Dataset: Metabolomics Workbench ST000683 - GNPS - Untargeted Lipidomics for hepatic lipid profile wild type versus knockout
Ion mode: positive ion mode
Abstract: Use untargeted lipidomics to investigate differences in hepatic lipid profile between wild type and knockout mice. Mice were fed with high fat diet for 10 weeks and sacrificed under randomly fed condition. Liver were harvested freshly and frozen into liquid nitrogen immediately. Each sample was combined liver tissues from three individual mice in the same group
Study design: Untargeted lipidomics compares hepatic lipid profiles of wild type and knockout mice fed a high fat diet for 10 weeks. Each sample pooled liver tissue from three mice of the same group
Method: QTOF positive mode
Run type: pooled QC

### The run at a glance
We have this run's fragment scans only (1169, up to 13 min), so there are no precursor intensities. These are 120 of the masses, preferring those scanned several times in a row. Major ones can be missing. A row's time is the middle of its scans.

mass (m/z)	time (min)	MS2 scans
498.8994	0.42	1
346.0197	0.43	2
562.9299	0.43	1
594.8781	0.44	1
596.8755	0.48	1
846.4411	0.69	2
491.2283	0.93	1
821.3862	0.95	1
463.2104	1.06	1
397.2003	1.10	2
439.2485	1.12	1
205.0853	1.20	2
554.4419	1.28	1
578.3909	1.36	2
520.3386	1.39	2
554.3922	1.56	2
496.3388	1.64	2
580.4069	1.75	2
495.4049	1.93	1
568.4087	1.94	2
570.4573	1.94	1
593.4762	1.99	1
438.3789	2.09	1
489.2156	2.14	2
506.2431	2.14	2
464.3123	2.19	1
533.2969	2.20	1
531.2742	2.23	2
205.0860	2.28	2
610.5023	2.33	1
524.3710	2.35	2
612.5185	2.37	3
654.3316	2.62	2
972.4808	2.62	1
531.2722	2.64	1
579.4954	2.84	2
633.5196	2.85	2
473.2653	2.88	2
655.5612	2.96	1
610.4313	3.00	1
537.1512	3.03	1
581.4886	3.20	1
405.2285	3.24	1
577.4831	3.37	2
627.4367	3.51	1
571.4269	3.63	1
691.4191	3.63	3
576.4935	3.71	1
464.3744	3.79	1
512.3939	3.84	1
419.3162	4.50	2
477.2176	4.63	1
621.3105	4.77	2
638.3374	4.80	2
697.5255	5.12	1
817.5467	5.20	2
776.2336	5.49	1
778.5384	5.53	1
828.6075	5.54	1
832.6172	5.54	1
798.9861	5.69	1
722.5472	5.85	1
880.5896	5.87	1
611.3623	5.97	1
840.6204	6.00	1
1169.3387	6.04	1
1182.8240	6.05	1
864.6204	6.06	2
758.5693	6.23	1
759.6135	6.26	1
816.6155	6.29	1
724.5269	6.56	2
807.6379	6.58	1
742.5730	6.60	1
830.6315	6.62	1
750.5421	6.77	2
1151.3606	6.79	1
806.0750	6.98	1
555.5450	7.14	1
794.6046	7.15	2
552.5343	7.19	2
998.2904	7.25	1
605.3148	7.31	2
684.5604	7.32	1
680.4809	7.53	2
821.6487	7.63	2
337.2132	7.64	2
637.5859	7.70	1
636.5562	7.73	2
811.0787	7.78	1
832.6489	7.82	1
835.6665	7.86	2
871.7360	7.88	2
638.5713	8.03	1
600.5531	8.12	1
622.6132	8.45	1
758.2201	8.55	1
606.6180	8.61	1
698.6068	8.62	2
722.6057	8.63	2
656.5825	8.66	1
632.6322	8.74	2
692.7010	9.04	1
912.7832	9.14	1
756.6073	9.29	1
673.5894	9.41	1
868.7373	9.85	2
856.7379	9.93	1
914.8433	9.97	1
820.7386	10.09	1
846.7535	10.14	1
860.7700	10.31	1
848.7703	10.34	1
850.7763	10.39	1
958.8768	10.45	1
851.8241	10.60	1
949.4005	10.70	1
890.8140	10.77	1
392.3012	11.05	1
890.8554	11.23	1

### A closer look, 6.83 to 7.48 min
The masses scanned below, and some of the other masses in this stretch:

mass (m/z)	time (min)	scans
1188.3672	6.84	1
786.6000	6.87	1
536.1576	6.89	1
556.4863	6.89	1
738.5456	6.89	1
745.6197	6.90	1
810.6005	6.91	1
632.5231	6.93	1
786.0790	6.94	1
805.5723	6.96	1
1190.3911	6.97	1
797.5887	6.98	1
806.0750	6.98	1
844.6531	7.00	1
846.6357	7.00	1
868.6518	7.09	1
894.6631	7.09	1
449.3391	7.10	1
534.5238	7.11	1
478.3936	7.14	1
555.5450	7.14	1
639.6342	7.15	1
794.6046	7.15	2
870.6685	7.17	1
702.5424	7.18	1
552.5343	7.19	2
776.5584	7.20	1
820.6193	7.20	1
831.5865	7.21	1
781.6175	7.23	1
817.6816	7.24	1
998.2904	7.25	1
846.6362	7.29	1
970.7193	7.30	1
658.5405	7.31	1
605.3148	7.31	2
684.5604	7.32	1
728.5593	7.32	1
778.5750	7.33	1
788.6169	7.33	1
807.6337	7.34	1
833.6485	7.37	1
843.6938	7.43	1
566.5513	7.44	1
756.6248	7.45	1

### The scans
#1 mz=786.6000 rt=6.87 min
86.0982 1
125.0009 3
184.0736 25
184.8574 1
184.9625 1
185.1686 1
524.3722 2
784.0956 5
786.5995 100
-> phosphatidylcholine; PC 36:2; C44H84NO8P; [M+H]+.
Peak formulas, by exact mass:
m/z 786.5995 C44H85NO8P+ (precursor)
m/z 524.3722 C26H55NO7P+
m/z 184.0736 C5H15NO4P+

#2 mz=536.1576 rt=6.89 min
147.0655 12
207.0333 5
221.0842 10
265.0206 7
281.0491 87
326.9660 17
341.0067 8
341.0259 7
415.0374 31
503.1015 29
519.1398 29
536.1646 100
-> Likely siloxane background ion.

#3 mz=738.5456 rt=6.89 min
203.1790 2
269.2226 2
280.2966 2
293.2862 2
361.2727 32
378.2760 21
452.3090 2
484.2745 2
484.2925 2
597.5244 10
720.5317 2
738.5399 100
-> Ion C42H77NO7P+, likely [M+H]+ of C42H76NO7P; structure open. Class: Glycerophospholipids.
Peak formulas, by exact mass:
m/z 738.5399 C42H77NO7P+ (precursor)
m/z 720.5317 C42H75NO6P+ (loss of H2O)
m/z 597.5244 C40H69O3+ (loss of C2H8NO4P)
m/z 378.2760 C19H41NO4P+
m/z 361.2727 C23H37O3+
m/z 203.1790 C15H23+

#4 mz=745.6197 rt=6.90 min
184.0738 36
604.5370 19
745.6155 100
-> sphingomyelin; SM 37:1;O2; C42H85N2O6P; [M+H]+.
Peak formulas, by exact mass:
m/z 745.6155 C42H86N2O6P+ (precursor)
m/z 184.0738 C5H15NO4P+

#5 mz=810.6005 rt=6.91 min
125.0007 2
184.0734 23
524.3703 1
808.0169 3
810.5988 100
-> phosphatidylcholine; PC 38:4; C46H84NO8P; [M+H]+.
Peak formulas, by exact mass:
m/z 810.5988 C46H85NO8P+ (precursor)
m/z 524.3703 C26H55NO7P+
m/z 184.0734 C5H15NO4P+
m/z 125.0007 C2H6O4P+

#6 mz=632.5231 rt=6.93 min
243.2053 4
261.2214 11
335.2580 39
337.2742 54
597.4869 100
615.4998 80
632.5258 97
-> [M+NH4]+ of DG 18:2_18:3, C39H66O5 (rule-based lipid annotation).
Peak formulas, by exact mass:
m/z 632.5258 C39H70NO5+ (precursor)
m/z 615.4998 C39H67O5+ (loss of NH3)
m/z 597.4869 C39H65O4+ (loss of H2O + NH3)
m/z 337.2742 C21H37O3+
m/z 335.2580 C21H35O3+
m/z 261.2214 C18H29O+

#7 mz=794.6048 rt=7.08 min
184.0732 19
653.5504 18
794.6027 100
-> Ion C46H85NO7P+, likely [M+H]+ of C46H84NO7P; structure open. Class: Glycerophospholipids.
Peak formulas, by exact mass:
m/z 794.6027 C46H85NO7P+ (precursor)
m/z 184.0732 C5H15NO4P+

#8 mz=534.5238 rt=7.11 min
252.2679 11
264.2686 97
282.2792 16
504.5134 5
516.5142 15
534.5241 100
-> Ion formula C35H68NO2+; adduct and structure open. Class: Sphingolipids.
Peak formulas, by exact mass:
m/z 534.5241 C35H68NO2+ (precursor)
m/z 516.5142 C35H66NO+ (loss of H2O)
m/z 504.5134 C34H66NO+ (loss of CH2O)
m/z 282.2792 C18H36NO+
m/z 264.2686 C18H34N+
m/z 252.2679 C17H34N+

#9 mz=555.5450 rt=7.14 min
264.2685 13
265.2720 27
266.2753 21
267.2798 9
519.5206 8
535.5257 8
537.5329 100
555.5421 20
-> Ranked ion formulas (unconfirmed): C34H71N2O3+ 0.92. If right, neutral C34H70N2O3, [M+H]+. Under C34H71N2O3+: assigned ions: 537.5329 C34H69N2O2+, 264.2685 C18H34N+. Mass differences fit H2O to 537.5329.

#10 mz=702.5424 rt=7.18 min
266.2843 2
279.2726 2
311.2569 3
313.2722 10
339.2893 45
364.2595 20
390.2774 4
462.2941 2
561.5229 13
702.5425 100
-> Ion C39H77NO7P+, likely [M+H]+ of C39H76NO7P; structure open. Class: Glycerophospholipids.
Peak formulas, by exact mass:
m/z 702.5425 C39H77NO7P+ (precursor)
m/z 561.5229 C37H69O3+ (loss of C2H8NO4P)
m/z 390.2774 C20H41NO4P+
m/z 364.2595 C18H39NO4P+
m/z 339.2893 C21H39O3+
m/z 313.2722 C19H37O3+
m/z 311.2569 C19H35O3+
m/z 266.2843 C18H36N+

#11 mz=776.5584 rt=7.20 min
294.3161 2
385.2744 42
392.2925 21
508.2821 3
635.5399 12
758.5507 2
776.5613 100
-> A weak lead: PE O-40:7, C45H78NO7P, [M+H]+.
Peak formulas, by exact mass:
m/z 776.5613 C45H79NO7P+ (precursor)
m/z 758.5507 C45H77NO6P+ (loss of H2O)
m/z 635.5399 C43H71O3+ (loss of C2H8NO4P)
m/z 508.2821 C27H43NO6P+
m/z 385.2744 C25H37O3+
m/z 294.3161 C20H40N+

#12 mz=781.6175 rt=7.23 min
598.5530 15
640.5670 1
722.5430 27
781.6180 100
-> Ion C43H87N2NaO6P+, likely [M+Na]+ of C43H87N2O6P; structure open. Class: Sphingolipids.
Peak formulas, by exact mass:
m/z 781.6180 C43H87N2NaO6P+ (precursor)
m/z 722.5430 C40H78NNaO6P+ (loss of C3H9N)

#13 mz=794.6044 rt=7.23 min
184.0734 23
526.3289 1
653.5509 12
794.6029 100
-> Lipid: PC O-38:5 (C46H84NO7P, [M+H]+).
Peak formulas, by exact mass:
m/z 794.6029 C46H85NO7P+ (precursor)
m/z 526.3289 C28H49NO6P+
m/z 184.0734 C5H15NO4P+

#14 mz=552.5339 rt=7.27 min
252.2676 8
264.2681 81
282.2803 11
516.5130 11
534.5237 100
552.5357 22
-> Cer 18:1;O2/17:0, C35H69NO3, [M+H]+; ceramide by its class-specific fragments. Double-bond positions are not determined.
Peak formulas, by exact mass:
m/z 552.5357 C35H70NO3+ (precursor)
m/z 534.5237 C35H68NO2+ (loss of H2O)
m/z 516.5130 C35H66NO+ (loss of 2 H2O)
m/z 282.2803 C18H36NO+
m/z 264.2681 C18H34N+
m/z 252.2676 C17H34N+

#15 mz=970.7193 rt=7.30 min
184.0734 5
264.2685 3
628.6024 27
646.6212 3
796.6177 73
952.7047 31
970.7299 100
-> Ion C54H100NO13+, likely [M+H]+ of C54H99NO13; structure open.
Peak formulas, by exact mass:
m/z 970.7299 C54H100NO13+ (precursor)
m/z 952.7047 C54H98NO12+ (loss of H2O)
m/z 796.6177 C42H86NO12+ (loss of C12H14O)
m/z 628.6024 C42H78NO2+
m/z 264.2685 C18H34N+

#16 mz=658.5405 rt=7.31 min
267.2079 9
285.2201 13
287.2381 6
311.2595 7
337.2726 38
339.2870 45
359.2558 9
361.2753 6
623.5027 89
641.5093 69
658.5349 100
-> DG 38:6, C41H68O5, [M+NH4]+; diacylglycerol by its class-specific fragments.
Peak formulas, by exact mass:
m/z 658.5349 C41H72NO5+ (precursor)
m/z 623.5027 C41H67O4+ (loss of H2O + NH3)
m/z 361.2753 C23H37O3+
m/z 337.2726 C21H37O3+
m/z 311.2595 C19H35O3+
m/z 287.2381 C20H31O+
m/z 285.2201 C20H29O+

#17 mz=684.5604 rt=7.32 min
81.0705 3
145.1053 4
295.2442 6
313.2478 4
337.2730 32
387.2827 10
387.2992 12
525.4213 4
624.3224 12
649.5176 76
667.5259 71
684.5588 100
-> Ion formula probably C36H78NO10+. This spectrum alone may not be enough to confirm it.

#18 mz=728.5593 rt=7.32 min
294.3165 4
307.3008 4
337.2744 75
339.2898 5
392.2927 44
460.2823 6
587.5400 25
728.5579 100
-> A weak lead: PE O-36:3, C41H78NO7P, [M+H]+.
Peak formulas, by exact mass:
m/z 728.5579 C41H79NO7P+ (precursor)
m/z 587.5400 C39H71O3+ (loss of C2H8NO4P)
m/z 460.2823 C23H43NO6P+
m/z 339.2898 C21H39O3+
m/z 337.2744 C21H37O3+
m/z 307.3008 C21H39O+
m/z 294.3165 C20H40N+

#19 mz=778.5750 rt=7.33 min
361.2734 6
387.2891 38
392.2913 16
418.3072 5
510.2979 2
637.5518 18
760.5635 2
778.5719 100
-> A weak lead: PE O-40:6, C45H80NO7P, [M+H]+.
Peak formulas, by exact mass:
m/z 778.5719 C45H81NO7P+ (precursor)
m/z 760.5635 C45H79NO6P+ (loss of H2O)
m/z 510.2979 C27H45NO6P+
m/z 418.3072 C22H45NO4P+
m/z 392.2913 C20H43NO4P+
m/z 387.2891 C25H39O3+
m/z 361.2734 C23H37O3+

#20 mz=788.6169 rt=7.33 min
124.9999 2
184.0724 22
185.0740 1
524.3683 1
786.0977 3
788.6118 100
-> Level 3: PC 36:1 | C44H86NO8P | [M+H]+.
Peak formulas, by exact mass:
m/z 788.6118 C44H87NO8P+ (precursor)
m/z 524.3683 C26H55NO7P+
m/z 184.0724 C5H15NO4P+
m/z 124.9999 C2H6O4P+

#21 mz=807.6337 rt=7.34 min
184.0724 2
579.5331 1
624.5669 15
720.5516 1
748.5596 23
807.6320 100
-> [M+Na]+ of SM 40:2;O2, C45H89N2O6P.
Peak formulas, by exact mass:
m/z 807.6320 C45H89N2NaO6P+ (precursor)
m/z 748.5596 C42H80NNaO6P+ (loss of C3H9N)
m/z 624.5669 C40H75NNaO2+ (loss of C5H14NO4P)

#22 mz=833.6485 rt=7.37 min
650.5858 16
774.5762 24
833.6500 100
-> [M+Na]+ of SM 42:3;O2, C47H91N2O6P.
Peak formulas, by exact mass:
m/z 833.6500 C47H91N2NaO6P+ (precursor)
m/z 774.5762 C44H82NNaO6P+ (loss of C3H9N)

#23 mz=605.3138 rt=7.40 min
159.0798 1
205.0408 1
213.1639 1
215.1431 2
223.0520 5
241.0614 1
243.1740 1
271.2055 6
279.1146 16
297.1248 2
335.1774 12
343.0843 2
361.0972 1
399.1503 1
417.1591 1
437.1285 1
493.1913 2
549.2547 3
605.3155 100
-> [M+H]+ of Bis (2,4-di-tert-butylphenyl) pentaerythritol diphosphite (C33H50O6P2); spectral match. CC(C)(C)c1ccc(OP2OCC3(CO2)COP(Oc2ccc(C(C)(C)C)cc2C(C)(C)C)OC3)c(C(C)(C)C)c1.
Peak formulas, by exact mass:
m/z 605.3155 C33H51O6P2+ (precursor)
m/z 335.1774 C19H28O3P+
m/z 279.1146 C15H20O3P+
m/z 271.2055 C19H27O+
m/z 243.1740 C17H23O+
m/z 223.0520 C11H12O3P+
m/z 215.1431 C15H19O+
m/z 213.1639 C16H21+
m/z 159.0798 C11H11O+

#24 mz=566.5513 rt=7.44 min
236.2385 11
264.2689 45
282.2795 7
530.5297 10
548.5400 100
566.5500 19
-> Lipid: Cer 18:1;O2/18:0 (C36H71NO3, [M+H]+). Double-bond positions are not determined.
Peak formulas, by exact mass:
m/z 566.5500 C36H72NO3+ (precursor)
m/z 548.5400 C36H70NO2+ (loss of H2O)
m/z 530.5297 C36H68NO+ (loss of 2 H2O)
m/z 282.2795 C18H36NO+
m/z 264.2689 C18H34N+
m/z 236.2385 C16H30N+

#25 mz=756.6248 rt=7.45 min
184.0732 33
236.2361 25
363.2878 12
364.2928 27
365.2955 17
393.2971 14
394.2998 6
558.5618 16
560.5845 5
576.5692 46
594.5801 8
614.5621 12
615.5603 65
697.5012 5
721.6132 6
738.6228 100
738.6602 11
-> Ion formula probably C44H87NO6P+. This ion alone may not settle the call.
Peak formulas, by exact mass:
m/z 614.5621 C37H77NO3P+ (loss of C7H10O3)
m/z 594.5801 C38H76NO3+ (loss of C6H11O3P)
m/z 576.5692 C38H74NO2+ (loss of C6H13O4P)
m/z 558.5618 C38H72NO+ (loss of C6H15O5P)
m/z 363.2878 C23H39O3+
m/z 236.2361 C16H30N+
m/z 184.0732 C5H15NO4P+

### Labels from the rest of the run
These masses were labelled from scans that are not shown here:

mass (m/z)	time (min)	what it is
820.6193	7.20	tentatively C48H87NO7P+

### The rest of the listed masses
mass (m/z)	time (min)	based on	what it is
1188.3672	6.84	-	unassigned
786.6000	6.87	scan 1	PC 36:2, C44H84NO8P [M+H]+
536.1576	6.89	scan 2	probably a siloxane background ion
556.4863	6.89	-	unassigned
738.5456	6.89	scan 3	probably C42H76NO7P [M+H]+
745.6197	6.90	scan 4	SM 37:1;O2, C42H85N2O6P [M+H]+
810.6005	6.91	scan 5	PC 38:4, C46H84NO8P [M+H]+
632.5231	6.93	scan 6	DG 18:2_18:3, C39H66O5 [M+NH4]+
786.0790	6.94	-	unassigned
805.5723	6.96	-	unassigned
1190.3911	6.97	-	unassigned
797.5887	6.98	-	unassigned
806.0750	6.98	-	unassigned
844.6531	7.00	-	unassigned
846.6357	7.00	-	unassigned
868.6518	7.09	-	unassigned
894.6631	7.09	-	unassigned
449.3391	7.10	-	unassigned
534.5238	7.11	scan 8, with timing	probably [M+H-H2O]+ of the molecule that gives 552.5343 (Cer 18:1;O2/17:0)
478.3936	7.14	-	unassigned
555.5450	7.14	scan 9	unassigned
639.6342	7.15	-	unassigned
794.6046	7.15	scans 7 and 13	PC O-38:5, C46H84NO7P [M+H]+
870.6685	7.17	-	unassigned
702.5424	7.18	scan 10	probably C39H76NO7P [M+H]+
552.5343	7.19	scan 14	Cer 18:1;O2/17:0, C35H69NO3 [M+H]+
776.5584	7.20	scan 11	tentatively PE O-40:7, C45H78NO7P [M+H]+
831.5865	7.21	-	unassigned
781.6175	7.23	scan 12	probably C43H87N2O6P [M+Na]+
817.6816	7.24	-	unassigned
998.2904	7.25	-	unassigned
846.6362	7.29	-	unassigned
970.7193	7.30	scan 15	probably C54H99NO13 [M+H]+
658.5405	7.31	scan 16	DG 38:6, C41H68O5 [M+NH4]+
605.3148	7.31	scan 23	putatively Bis (2,4-di-tert-butylphenyl) pentaerythritol diphosphite, C33H50O6P2 [M+H]+, usually a lab contaminant
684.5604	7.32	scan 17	tentatively C36H78NO10+
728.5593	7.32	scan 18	tentatively PE O-36:3, C41H78NO7P [M+H]+
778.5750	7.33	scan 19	tentatively PE O-40:6, C45H80NO7P [M+H]+
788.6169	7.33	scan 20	PC 36:1, C44H86NO8P [M+H]+
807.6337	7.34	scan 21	SM 40:2;O2, C45H89N2O6P [M+Na]+
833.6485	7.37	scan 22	SM 42:3;O2, C47H91N2O6P [M+Na]+
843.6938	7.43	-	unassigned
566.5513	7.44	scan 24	Cer 18:1;O2/18:0, C36H71NO3 [M+H]+
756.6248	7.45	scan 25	tentatively C44H87NO6P+

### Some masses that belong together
- At 7.19 min, 2 masses probably come from one molecule, Cer 18:1;O2/17:0 (C35H69NO3): 552.5343 [M+H]+ and 534.5238 [M+H-H2O]+.